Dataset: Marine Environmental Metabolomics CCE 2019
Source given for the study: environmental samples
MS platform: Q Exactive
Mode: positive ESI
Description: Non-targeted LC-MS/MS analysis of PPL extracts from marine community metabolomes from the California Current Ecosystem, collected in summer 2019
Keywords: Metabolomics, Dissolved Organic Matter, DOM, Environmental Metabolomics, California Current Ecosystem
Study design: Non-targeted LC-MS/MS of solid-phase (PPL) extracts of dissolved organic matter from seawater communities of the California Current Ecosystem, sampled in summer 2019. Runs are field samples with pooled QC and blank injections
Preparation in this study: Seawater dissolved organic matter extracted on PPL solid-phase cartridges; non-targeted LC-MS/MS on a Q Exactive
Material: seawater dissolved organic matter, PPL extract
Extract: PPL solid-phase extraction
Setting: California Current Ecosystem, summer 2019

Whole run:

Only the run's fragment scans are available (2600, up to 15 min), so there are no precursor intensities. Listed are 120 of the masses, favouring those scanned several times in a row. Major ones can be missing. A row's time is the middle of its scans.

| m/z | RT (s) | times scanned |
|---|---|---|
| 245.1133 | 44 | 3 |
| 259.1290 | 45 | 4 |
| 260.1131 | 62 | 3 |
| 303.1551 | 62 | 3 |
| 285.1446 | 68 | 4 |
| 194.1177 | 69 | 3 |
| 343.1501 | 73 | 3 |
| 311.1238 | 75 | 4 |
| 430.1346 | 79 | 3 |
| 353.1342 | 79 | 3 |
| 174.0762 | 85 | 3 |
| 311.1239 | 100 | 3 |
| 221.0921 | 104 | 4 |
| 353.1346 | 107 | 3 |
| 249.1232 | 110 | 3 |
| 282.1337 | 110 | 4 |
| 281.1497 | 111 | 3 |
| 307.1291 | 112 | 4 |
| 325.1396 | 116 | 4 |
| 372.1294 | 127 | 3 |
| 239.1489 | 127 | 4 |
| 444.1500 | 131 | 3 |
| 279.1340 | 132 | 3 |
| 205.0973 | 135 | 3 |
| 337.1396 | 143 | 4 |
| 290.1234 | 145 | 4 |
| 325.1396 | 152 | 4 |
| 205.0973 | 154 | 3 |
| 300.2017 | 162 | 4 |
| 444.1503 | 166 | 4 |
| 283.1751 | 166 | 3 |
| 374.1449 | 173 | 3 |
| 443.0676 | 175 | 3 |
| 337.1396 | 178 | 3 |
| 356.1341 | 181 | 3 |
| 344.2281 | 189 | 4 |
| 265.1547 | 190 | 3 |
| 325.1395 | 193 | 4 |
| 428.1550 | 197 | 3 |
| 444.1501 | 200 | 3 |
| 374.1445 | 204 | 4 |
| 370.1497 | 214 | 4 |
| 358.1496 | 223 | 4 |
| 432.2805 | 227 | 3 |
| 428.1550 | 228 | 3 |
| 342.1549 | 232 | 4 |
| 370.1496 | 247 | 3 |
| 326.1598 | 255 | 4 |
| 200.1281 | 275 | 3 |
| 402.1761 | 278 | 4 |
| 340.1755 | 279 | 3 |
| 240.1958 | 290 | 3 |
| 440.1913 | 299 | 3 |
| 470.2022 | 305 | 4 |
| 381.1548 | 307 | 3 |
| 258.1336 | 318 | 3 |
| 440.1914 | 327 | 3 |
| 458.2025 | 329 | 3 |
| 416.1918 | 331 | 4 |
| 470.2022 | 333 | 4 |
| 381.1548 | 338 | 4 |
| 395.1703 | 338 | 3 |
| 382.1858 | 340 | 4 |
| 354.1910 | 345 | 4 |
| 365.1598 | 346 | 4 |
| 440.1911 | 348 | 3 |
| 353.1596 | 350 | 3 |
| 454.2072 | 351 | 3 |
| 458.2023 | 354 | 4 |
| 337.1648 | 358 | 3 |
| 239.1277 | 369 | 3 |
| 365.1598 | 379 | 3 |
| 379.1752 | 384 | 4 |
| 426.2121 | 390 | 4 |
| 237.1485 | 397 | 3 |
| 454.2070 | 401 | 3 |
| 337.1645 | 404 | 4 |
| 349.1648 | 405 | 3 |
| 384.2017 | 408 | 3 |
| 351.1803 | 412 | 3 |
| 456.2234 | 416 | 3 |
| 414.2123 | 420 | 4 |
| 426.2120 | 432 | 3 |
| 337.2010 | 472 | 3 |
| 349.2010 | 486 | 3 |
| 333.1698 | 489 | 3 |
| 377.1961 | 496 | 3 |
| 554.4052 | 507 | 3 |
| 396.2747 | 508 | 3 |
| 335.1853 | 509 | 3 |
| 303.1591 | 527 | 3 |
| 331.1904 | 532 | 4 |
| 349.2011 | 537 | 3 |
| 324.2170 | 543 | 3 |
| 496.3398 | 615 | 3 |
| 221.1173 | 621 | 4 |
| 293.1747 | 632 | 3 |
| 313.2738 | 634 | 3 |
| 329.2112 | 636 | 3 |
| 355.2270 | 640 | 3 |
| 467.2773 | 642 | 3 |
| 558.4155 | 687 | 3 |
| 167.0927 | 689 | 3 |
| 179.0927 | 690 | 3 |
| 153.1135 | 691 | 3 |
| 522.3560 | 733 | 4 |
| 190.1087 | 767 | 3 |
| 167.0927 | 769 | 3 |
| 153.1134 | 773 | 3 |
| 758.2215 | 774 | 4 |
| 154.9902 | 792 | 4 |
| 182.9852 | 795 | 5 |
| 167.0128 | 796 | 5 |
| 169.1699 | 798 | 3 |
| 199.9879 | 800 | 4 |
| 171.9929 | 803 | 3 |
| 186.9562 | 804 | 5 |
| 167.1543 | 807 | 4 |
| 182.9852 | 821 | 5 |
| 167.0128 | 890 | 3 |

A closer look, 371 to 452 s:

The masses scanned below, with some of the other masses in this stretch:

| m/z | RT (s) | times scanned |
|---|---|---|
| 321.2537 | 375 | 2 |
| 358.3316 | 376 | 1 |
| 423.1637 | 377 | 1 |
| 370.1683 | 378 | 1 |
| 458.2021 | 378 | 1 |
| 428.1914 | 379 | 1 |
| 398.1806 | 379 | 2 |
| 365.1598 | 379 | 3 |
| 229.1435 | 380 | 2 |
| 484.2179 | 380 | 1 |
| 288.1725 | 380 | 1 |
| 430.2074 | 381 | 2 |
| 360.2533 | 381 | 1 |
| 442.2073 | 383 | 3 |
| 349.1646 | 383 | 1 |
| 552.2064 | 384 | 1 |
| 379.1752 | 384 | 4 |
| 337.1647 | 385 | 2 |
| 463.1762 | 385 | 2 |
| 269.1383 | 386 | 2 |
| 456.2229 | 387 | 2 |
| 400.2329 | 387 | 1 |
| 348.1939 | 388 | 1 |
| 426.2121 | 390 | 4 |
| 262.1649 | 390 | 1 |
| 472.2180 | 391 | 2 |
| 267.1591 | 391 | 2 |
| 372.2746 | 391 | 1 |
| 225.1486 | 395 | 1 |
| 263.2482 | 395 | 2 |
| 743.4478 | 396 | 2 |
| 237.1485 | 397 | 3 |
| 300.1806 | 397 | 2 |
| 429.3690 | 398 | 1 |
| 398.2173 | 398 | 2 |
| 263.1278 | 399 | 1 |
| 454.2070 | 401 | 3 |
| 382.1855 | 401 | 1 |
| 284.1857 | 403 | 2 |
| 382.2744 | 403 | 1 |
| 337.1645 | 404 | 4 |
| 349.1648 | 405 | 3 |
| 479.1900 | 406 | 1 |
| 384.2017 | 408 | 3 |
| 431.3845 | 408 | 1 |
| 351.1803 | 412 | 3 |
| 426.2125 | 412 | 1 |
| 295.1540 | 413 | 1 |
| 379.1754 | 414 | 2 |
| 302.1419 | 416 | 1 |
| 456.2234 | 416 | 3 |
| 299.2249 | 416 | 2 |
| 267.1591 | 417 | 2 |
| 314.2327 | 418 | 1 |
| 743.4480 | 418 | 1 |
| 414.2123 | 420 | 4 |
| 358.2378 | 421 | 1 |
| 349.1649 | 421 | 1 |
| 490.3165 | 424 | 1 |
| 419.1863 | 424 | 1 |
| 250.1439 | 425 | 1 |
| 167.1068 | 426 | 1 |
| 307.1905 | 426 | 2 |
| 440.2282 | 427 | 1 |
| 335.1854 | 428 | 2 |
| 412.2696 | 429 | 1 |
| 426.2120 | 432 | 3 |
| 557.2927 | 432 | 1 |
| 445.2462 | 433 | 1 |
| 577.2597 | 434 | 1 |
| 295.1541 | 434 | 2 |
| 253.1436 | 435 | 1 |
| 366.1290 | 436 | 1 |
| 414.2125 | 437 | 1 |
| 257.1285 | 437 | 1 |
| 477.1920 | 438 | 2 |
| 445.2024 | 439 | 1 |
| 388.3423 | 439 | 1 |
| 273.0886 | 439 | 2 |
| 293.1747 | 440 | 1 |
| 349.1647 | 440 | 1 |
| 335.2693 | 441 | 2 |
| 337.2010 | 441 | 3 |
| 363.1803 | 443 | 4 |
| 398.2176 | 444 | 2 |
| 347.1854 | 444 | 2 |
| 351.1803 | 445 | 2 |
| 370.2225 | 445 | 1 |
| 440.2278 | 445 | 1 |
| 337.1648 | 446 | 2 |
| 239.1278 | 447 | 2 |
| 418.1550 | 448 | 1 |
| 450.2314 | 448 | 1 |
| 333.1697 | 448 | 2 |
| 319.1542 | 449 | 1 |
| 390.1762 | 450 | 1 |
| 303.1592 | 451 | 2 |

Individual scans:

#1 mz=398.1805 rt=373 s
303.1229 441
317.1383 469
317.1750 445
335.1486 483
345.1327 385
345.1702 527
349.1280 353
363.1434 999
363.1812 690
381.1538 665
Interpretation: Ion C19H28NO8+, likely [M+NH4]+ of C19H24O8; structure open.
Peak assignments: 303.1229 C17H19O5+; 317.1383 C18H21O5+; 349.1280 C18H21O7+

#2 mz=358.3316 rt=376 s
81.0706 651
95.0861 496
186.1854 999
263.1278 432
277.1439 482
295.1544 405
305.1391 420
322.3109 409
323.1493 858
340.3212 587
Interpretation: Composition C21H44NO3+; not identified further. Some main peaks are unassigned, so the spectrum may be mixed.

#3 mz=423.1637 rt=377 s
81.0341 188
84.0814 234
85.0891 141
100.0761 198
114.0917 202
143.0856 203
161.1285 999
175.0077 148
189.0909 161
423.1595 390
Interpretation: Fragments with one fitting formula: 161.1285 C7H17N2O2+, 143.0856 C11H11+, 114.0917 C6H12NO+, 100.0761 C5H10NO+, 84.0814 C5H10N+, 81.0341 C5H5O+. Possible markers: 84.0814 (lysine or pipecolate immonium).

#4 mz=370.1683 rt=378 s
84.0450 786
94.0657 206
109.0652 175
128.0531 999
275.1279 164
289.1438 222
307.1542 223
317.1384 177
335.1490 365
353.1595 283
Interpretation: Ion C18H28NO5S+, likely [M+H]+ of C18H27NO5S; structure open. A better scan would help confirm this.
Peak assignments: 84.0450 C4H6NO+; 94.0657 C6H8N+; 109.0652 C7H9O+; 128.0531 C6H10NS+; 275.1279 C16H19O4+; 289.1438 C17H21O4+; 307.1542 C17H23O5+

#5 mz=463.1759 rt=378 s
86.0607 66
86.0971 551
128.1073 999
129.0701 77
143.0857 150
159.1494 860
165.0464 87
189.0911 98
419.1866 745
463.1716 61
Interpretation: Tentative composition C21H33Cl2N2O5+.
Peak assignments: 86.0607 C4H8NO+; 86.0971 C5H12N+; 128.1073 C7H14NO+; 129.0701 C10H9+; 143.0857 C11H11+; 159.1494 C8H19N2O+; 165.0464 C10H10Cl+; 189.0911 C12H13O2+; 419.1866 C20H33Cl2N2O3+

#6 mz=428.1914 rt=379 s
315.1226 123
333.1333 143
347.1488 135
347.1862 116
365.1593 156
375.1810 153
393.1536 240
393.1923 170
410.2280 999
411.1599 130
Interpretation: Ion C20H30NO9+, likely [M+NH4]+ of C20H26O9; structure open.

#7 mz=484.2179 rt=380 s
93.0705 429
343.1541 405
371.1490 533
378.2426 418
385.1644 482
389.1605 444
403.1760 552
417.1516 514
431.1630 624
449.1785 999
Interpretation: Ion C23H34NO10+, likely [M+NH4]+ of C23H30O10; structure open.
Peak assignments: 93.0705 C7H9+; 343.1541 C20H23O5+; 371.1490 C21H23O6+; 385.1644 C22H25O6+; 389.1605 C21H25O7+; 403.1760 C22H27O7+

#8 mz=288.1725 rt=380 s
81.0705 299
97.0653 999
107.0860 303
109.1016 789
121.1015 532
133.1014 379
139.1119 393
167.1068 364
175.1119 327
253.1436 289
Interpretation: Ranked ion formulas (unconfirmed): C14H27NO3P+ 0.53. The first would be C14H26NO3P as [M+H]+. Under C14H27NO3P+: assigned ions: 109.1016 C8H13+, 107.0860 C8H11+, 81.0705 C6H9+.

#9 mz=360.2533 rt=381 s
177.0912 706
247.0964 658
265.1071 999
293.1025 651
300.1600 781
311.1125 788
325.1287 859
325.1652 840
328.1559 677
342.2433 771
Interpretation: Tentative composition C22H34NO3+.
Candidates for C22H33NO3 [M+H]+, with the chance of each: 19-Oxo-dihydroatisine, C=C1C2CCC3(CCC4C5(C)CCCC4(CN(CCO)C5=O)C3C2)C1O, p=6%; C=C1C2CCC3(C(O)CC4C5(C)CCCC4(CN(CC=O)C5)C3C2)C1O, p=4%; none of these, p=90%
Peak assignments: 177.0912 C11H13O2+; 342.2433 C22H32NO2+

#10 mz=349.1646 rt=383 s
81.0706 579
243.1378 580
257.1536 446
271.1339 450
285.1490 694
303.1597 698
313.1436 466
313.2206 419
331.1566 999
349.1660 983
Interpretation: Ion C19H25O6+, likely [M+H]+ of C19H24O6; structure open.
Peak assignments: 81.0706 C6H9+; 243.1378 C16H19O2+; 257.1536 C17H21O2+; 271.1339 C17H19O3+; 285.1490 C18H21O3+; 303.1597 C18H23O4+; 313.1436 C19H21O4+; 349.1660 C19H25O6+ (precursor)

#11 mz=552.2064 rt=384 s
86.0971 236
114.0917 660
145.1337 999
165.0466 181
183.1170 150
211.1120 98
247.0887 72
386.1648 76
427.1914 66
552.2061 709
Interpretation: Fragments with one fitting formula: 145.1337 C7H17N2O+, 114.0917 C6H12NO+, 86.0971 C5H12N+. Ranked ion formulas (unconfirmed): C30H32ClFN3O4+ 0.10.

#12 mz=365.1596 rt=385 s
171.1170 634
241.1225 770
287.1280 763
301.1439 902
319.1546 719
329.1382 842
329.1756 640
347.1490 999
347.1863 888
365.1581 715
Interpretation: Ion C19H25O7+, likely [M+H]+ of C19H24O7; structure open.
Peak assignments: 171.1170 C13H15+; 241.1225 C16H17O2+; 287.1280 C17H19O4+; 301.1439 C18H21O4+; 319.1546 C18H23O5+; 329.1382 C19H21O5+; 347.1490 C19H23O6+; 365.1581 C19H25O7+ (precursor)

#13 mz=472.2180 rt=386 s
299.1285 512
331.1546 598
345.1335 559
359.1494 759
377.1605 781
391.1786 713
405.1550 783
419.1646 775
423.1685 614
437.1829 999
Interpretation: Composition C22H34NO10+; not identified further.
Peak assignments: 331.1546 C19H23O5+; 345.1335 C19H21O6+; 359.1494 C20H23O6+; 377.1605 C20H25O7+; 405.1550 C21H25O8+

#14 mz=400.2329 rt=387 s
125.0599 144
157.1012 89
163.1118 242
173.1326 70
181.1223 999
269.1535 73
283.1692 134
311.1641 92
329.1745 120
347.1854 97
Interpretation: Ion C20H34NO7+, likely [M+NH4]+ of C20H30O7; structure open. A better scan would help confirm this.
Peak assignments: 125.0599 C7H9O2+; 157.1012 C12H13+; 163.1118 C11H15O+; 173.1326 C13H17+; 181.1223 C11H17O2+; 269.1535 C18H21O2+; 283.1692 C19H23O2+; 311.1641 C20H23O3+; 329.1745 C20H25O4+; 347.1854 C20H27O5+

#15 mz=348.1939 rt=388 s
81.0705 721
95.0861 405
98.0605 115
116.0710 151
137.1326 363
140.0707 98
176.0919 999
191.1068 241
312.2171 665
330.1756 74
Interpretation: Precursor loses HCl to 312.2171. Fragments with one fitting formula: 140.0707 C7H10NO2+, 137.1326 C10H17+, 116.0710 C5H10NO2+, 98.0605 C5H8NO+, 95.0861 C7H11+, 81.0705 C6H9+.

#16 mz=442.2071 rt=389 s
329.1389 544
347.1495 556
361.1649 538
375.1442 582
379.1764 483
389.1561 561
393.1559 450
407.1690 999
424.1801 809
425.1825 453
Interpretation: Composition C21H32NO9+; not identified further.
Peak assignments: 329.1389 C19H21O5+; 347.1495 C19H23O6+; 361.1649 C20H25O6+; 375.1442 C20H23O7+; 379.1764 C20H27O7+; 393.1559 C20H25O8+; 425.1825 C21H29O9+

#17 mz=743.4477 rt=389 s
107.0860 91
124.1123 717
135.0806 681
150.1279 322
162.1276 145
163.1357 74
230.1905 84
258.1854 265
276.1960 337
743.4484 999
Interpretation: Ranked ion formulas (unconfirmed): C41H63N2O10+ 0.61. The first would be C41H62N2O10 as [M+H]+. Under C41H63N2O10+: assigned ions: 276.1960 C17H26NO2+, 258.1854 C17H24NO+, 230.1905 C16H24N+, 162.1276 C11H16N+, 150.1279 C10H16N+, 135.0806 C9H11O+, 124.1123 C8H14N+, 107.0860 C8H11+.

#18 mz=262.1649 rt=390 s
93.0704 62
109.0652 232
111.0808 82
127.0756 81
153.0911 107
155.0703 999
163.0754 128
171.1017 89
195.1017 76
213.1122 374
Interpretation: Ion C12H24NO5+, likely [M+NH4]+ of C12H20O5; structure open. Some main peaks are unassigned, so the spectrum may be mixed.

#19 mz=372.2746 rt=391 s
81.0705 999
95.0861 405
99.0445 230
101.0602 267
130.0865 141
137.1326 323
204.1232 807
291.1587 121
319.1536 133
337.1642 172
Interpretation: Composition C20H38NO5+; not identified further.
Peak assignments: 81.0705 C6H9+; 95.0861 C7H11+; 99.0445 C5H7O2+; 101.0602 C5H9O2+; 130.0865 C6H12NO2+; 137.1326 C10H17+; 204.1232 C9H18NO4+

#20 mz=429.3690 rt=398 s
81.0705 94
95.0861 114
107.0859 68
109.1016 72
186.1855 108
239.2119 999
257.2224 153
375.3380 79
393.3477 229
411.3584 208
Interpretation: Composition C24H49N2O4+; not identified further.
Peak assignments: 81.0705 C6H9+; 95.0861 C7H11+; 107.0859 C8H11+; 109.1016 C8H13+; 186.1855 C11H24NO+; 239.2119 C14H27N2O+; 257.2224 C14H29N2O2+; 375.3380 C24H43N2O+; 393.3477 C24H45N2O2+; 411.3584 C24H47N2O3+

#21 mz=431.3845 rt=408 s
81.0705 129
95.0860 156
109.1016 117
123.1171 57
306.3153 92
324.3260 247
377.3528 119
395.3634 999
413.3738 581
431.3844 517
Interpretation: Ion C24H51N2O4+, likely [M+H]+ of C24H50N2O4; structure open.
Peak assignments: 81.0705 C6H9+; 95.0860 C7H11+; 109.1016 C8H13+; 123.1171 C9H15+; 306.3153 C21H40N+; 324.3260 C21H42NO+; 377.3528 C24H45N2O+; 395.3634 C24H47N2O2+; 413.3738 C24H49N2O3+; 431.3844 C24H51N2O4+ (precursor)

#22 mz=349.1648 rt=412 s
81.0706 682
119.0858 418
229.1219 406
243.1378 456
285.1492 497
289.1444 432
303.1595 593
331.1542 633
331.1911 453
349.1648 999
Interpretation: Ion C19H25O6+, likely [M+H]+ of C19H24O6; structure open.
Peak assignments: 81.0706 C6H9+; 119.0858 C9H11+; 229.1219 C15H17O2+; 243.1378 C16H19O2+; 285.1492 C18H21O3+; 289.1444 C17H21O4+; 303.1595 C18H23O4+; 331.1542 C19H23O5+; 349.1648 C19H25O6+ (precursor)

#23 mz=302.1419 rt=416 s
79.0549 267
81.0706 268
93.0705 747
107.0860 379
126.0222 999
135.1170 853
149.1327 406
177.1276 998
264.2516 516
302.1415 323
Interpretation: Composition C14H24NO4S+; not identified further.
Peak assignments: 79.0549 C6H7+; 81.0706 C6H9+; 93.0705 C7H9+; 107.0860 C8H11+; 126.0222 C2H8NO3S+; 135.1170 C10H15+; 149.1327 C11H17+; 177.1276 C12H17O+; 302.1415 C14H24NO4S+ (precursor)

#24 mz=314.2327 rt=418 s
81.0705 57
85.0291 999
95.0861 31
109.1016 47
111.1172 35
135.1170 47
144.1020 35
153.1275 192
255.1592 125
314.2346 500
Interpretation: Fragments are those of a acylcarnitine. Mass fits CAR 10:1, C17H31NO4, as [M+H]+. Double-bond position and branching are not determined.
Peak assignments: 81.0705 C6H9+; 85.0291 C4H5O2+; 109.1016 C8H13+; 135.1170 C10H15+; 153.1275 C10H17O+; 255.1592 C14H23O4+; 314.2346 C17H32NO4+ (precursor)

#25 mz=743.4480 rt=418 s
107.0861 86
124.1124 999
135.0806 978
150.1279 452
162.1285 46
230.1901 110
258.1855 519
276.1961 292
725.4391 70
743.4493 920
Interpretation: Ranked ion formulas (unconfirmed): C41H63N2O10+ 0.77. The first would be C41H62N2O10 as [M+H]+. Under C41H63N2O10+: fragment formulas: 725.4391 C41H61N2O9+, 276.1961 C17H26NO2+, 258.1855 C17H24NO+, 230.1901 C16H24N+, 162.1285 C11H16N+, 150.1279 C10H16N+, 135.0806 C9H11O+, 124.1124 C8H14N+, 107.0861 C8H11+.

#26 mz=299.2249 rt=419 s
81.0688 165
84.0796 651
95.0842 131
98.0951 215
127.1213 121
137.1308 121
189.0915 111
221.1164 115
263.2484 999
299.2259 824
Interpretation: Precursor loses HCl to 263.2484.

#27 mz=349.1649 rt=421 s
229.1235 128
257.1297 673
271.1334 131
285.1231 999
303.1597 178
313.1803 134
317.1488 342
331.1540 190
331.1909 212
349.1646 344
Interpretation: Tentative composition C19H25O6+.
Peak assignments: 229.1235 C15H17O2+; 271.1334 C17H19O3+; 303.1597 C18H23O4+; 331.1540 C19H23O5+; 349.1646 C19H25O6+ (precursor)

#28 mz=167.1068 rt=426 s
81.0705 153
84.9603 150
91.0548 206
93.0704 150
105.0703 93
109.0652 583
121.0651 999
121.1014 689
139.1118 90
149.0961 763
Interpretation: Ion C10H15O2+, likely [M+H]+ of C10H14O2; structure open.
Peak assignments: 81.0705 C6H9+; 91.0548 C7H7+; 93.0704 C7H9+; 105.0703 C8H9+; 109.0652 C7H9O+; 121.0651 C8H9O+; 139.1118 C9H15O+; 149.0961 C10H13O+

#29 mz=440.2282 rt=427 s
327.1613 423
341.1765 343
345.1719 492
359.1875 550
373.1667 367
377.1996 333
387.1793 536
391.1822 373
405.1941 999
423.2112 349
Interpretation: Composition C22H34NO8+; not identified further.

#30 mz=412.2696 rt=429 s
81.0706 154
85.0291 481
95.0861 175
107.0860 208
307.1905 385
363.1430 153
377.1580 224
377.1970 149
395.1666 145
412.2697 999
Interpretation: Level 3: CAR 15:3;O2 | C22H37NO6 | [M+H]+.
Peak assignments: 81.0706 C6H9+; 85.0291 C4H5O2+; 95.0861 C7H11+; 107.0860 C8H11+; 307.1905 C18H27O4+; 412.2697 C22H38NO6+ (precursor)

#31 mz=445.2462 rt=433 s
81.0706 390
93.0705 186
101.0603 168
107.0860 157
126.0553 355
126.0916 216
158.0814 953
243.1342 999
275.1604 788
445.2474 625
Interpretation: Fragments with one fitting formula: 158.0814 C7H12NO3+, 126.0916 C7H12NO+, 126.0553 C6H8NO2+, 107.0860 C8H11+, 101.0603 C5H9O2+, 93.0705 C7H9+.

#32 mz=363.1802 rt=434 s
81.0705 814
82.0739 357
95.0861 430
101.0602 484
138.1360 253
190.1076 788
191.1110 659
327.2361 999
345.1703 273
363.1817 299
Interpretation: Ion C20H27O6+, likely [M+H]+ of C20H26O6; structure open.
Peak assignments: 81.0705 C6H9+; 95.0861 C7H11+; 101.0602 C5H9O2+; 345.1703 C20H25O5+; 363.1817 C20H27O6+ (precursor)

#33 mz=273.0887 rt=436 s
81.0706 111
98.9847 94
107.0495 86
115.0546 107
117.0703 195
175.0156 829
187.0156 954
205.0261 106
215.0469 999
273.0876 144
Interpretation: Tentative composition C12H18O5P+.
Peak assignments: 81.0706 C6H9+; 98.9847 H4O4P+; 107.0495 C7H7O+; 115.0546 C9H7+; 117.0703 C9H9+; 175.0156 C6H8O4P+; 187.0156 C7H8O4P+; 205.0261 C7H10O5P+; 215.0469 C9H12O4P+; 273.0876 C12H18O5P+ (precursor)

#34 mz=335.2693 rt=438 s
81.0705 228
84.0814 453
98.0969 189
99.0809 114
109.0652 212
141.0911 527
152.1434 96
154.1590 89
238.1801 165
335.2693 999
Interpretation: Ranked ion formulas (unconfirmed): C20H35N2O2+ 0.72. The first would be C20H34N2O2 as [M+H]+. Under C20H35N2O2+: peaks explained: 238.1801 C14H24NO2+, 154.1590 C10H20N+, 152.1434 C10H18N+, 141.0911 C8H13O2+, 109.0652 C7H9O+, 99.0809 C6H11O+, 98.0969 C6H12N+, 84.0814 C5H10N+, 81.0705 C6H9+.

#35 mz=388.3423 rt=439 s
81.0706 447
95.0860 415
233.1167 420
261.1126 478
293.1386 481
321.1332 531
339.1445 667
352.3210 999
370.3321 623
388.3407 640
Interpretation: Tentative composition C22H46NO4+.
Peak assignments: 81.0706 C6H9+; 95.0860 C7H11+; 352.3210 C22H42NO2+; 370.3321 C22H44NO3+; 388.3407 C22H46NO4+ (precursor)

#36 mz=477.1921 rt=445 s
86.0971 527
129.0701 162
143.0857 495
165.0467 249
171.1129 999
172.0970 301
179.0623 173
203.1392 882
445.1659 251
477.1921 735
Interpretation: Tentative composition C22H35Cl2N2O5+.
Peak assignments: 86.0971 C5H12N+; 129.0701 C10H9+; 143.0857 C11H11+; 165.0467 C10H10Cl+; 171.1129 C8H15N2O2+; 172.0970 C8H14NO3+; 179.0623 C11H12Cl+; 203.1392 C9H19N2O3+; 445.1659 C21H31Cl2N2O4+; 477.1921 C22H35Cl2N2O5+ (precursor)

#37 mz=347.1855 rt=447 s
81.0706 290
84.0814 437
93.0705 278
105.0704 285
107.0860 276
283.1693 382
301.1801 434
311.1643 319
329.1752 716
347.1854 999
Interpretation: Precursor loses H2O to 329.1752, 2 H2O to 311.1643, CH2O2 to 301.1801, CH2O2 + H2O to 283.1693. Fragments with one fitting formula: 107.0860 C8H11+, 105.0704 C8H9+, 93.0705 C7H9+, 84.0814 C5H10N+. Possible markers: 84.0814 (lysine or pipecolate immonium).

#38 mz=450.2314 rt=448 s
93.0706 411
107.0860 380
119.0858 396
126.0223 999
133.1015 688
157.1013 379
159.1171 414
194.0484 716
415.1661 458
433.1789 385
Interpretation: Fragments with one fitting formula: 159.1171 C12H15+, 157.1013 C12H13+, 119.0858 C9H11+, 107.0860 C8H11+. Ranked ion formulas (unconfirmed): C24H36NO5S+ 0.19. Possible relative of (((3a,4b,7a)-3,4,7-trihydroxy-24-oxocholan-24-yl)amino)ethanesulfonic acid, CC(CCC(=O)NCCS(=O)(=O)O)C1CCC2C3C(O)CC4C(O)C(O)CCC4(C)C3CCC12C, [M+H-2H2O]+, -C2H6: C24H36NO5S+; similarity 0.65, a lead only.

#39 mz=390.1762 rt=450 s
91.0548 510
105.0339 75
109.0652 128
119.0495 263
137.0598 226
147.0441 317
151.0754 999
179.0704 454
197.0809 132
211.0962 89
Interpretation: Ion C17H28NO9+, likely [M+NH4]+ of C17H24O9; structure open.
Peak assignments: 91.0548 C7H7+; 105.0339 C7H5O+; 109.0652 C7H9O+; 119.0495 C8H7O+; 137.0598 C8H9O2+; 147.0441 C9H7O2+; 151.0754 C9H11O2+; 179.0704 C10H11O3+; 197.0809 C10H13O4+; 211.0962 C11H15O4+

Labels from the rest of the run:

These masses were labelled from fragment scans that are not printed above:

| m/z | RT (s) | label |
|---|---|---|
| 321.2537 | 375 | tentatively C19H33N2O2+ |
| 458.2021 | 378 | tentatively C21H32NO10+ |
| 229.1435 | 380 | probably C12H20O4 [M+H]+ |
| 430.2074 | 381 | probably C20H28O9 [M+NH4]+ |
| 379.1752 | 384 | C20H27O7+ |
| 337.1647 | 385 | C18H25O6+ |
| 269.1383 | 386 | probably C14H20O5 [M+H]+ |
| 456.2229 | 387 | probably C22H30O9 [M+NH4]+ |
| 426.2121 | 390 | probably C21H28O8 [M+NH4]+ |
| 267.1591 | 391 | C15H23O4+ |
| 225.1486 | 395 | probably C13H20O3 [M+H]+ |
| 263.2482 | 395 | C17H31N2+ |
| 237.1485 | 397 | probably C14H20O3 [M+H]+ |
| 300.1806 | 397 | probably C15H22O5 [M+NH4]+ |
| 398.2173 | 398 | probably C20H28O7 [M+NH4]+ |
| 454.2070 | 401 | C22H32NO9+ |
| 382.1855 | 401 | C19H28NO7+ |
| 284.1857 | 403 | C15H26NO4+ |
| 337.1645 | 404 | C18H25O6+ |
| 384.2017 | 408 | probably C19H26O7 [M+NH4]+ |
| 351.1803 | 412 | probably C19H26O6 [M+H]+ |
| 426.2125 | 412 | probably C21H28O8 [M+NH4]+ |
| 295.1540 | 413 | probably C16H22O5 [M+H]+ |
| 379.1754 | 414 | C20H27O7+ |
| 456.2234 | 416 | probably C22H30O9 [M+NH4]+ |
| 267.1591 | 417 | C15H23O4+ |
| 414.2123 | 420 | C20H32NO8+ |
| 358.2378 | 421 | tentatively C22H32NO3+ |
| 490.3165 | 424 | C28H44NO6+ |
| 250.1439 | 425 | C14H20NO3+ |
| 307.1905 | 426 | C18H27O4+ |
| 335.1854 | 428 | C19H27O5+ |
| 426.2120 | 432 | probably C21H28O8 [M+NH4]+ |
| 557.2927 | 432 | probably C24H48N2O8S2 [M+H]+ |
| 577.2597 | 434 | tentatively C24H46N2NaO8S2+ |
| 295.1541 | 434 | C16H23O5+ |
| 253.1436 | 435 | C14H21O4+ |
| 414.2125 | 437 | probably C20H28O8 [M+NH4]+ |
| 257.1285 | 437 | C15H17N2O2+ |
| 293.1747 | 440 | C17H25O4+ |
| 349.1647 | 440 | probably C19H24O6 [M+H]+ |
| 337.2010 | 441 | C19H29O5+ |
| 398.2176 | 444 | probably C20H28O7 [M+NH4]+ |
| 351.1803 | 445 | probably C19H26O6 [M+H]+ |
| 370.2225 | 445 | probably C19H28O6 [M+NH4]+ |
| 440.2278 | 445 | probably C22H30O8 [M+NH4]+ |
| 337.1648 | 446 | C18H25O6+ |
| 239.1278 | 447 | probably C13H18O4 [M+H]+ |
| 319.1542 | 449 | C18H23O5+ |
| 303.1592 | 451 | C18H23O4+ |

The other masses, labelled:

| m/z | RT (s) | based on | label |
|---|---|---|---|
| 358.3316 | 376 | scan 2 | probably C21H44NO3+ (the spectrum may be mixed) |
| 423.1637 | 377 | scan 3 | no label |
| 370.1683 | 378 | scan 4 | probably C18H27NO5S [M+H]+ |
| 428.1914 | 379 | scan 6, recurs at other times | probably C20H26O9 [M+NH4]+ (perhaps background, or a peak's tail) |
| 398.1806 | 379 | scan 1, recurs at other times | probably C19H24O8 [M+NH4]+ (perhaps background, or a peak's tail) |
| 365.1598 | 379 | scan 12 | probably C19H24O7 [M+H]+ |
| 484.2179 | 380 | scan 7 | probably C23H30O10 [M+NH4]+ |
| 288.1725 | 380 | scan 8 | no label |
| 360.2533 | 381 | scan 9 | tentatively C22H34NO3+ |
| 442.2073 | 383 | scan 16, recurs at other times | C21H32NO9+ (perhaps background, or a peak's tail) |
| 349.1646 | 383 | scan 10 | probably C19H24O6 [M+H]+ |
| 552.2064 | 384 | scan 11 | no label |
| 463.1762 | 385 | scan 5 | tentatively C21H33Cl2N2O5+ |
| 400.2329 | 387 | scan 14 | probably C20H30O7 [M+NH4]+ |
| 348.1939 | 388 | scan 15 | no label |
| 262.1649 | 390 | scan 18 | probably C12H20O5 [M+NH4]+ (the spectrum may be mixed) |
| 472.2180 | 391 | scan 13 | C22H34NO10+ |
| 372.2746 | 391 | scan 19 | C20H38NO5+ |
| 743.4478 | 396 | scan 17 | no label |
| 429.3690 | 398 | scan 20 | C24H49N2O4+ |
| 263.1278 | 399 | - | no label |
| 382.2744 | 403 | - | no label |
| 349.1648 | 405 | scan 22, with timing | probably [M+H-H2O]+ of the molecule that gives 384.2017 (C19H26O7) |
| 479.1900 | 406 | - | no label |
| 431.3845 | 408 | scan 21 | probably C24H50N2O4 [M+H]+ |
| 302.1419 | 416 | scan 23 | C14H24NO4S+ |
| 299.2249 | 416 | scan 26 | no label |
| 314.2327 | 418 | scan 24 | CAR 10:1, C17H31NO4 [M+H]+ |
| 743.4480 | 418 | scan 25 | no label |
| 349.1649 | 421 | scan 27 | tentatively C19H25O6+ |
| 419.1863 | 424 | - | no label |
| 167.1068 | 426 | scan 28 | probably C10H14O2 [M+H]+ |
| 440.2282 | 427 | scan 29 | probably C22H34NO8+ |
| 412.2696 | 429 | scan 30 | CAR 15:3;O2, C22H37NO6 [M+H]+ |
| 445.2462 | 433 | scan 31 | no label |
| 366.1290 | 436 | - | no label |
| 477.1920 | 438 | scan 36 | tentatively C22H35Cl2N2O5+ |
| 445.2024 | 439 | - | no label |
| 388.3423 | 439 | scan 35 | tentatively C22H46NO4+ |
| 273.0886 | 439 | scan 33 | tentatively C12H18O5P+ |
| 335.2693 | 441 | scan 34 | no label |
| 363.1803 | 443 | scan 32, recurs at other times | probably C20H26O6 [M+H]+ (perhaps background, or a peak's tail) |
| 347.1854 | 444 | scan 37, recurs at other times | no label (perhaps background, or a peak's tail) |
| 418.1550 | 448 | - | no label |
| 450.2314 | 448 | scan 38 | no label |
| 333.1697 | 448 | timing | probably [M+H-H2O]+ of the molecule that gives 351.1803 (C19H26O6) |
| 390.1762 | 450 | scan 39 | probably C17H24O9 [M+NH4]+ |

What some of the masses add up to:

- At 408 s, 2 masses probably come from one molecule, C19H26O7: 384.2017 [M+NH4]+ and 349.1648 [M+H-H2O]+.
- At 445 s, 2 masses probably come from one molecule, C19H26O6: 351.1803 [M+H]+ and 333.1697 [M+H-H2O]+.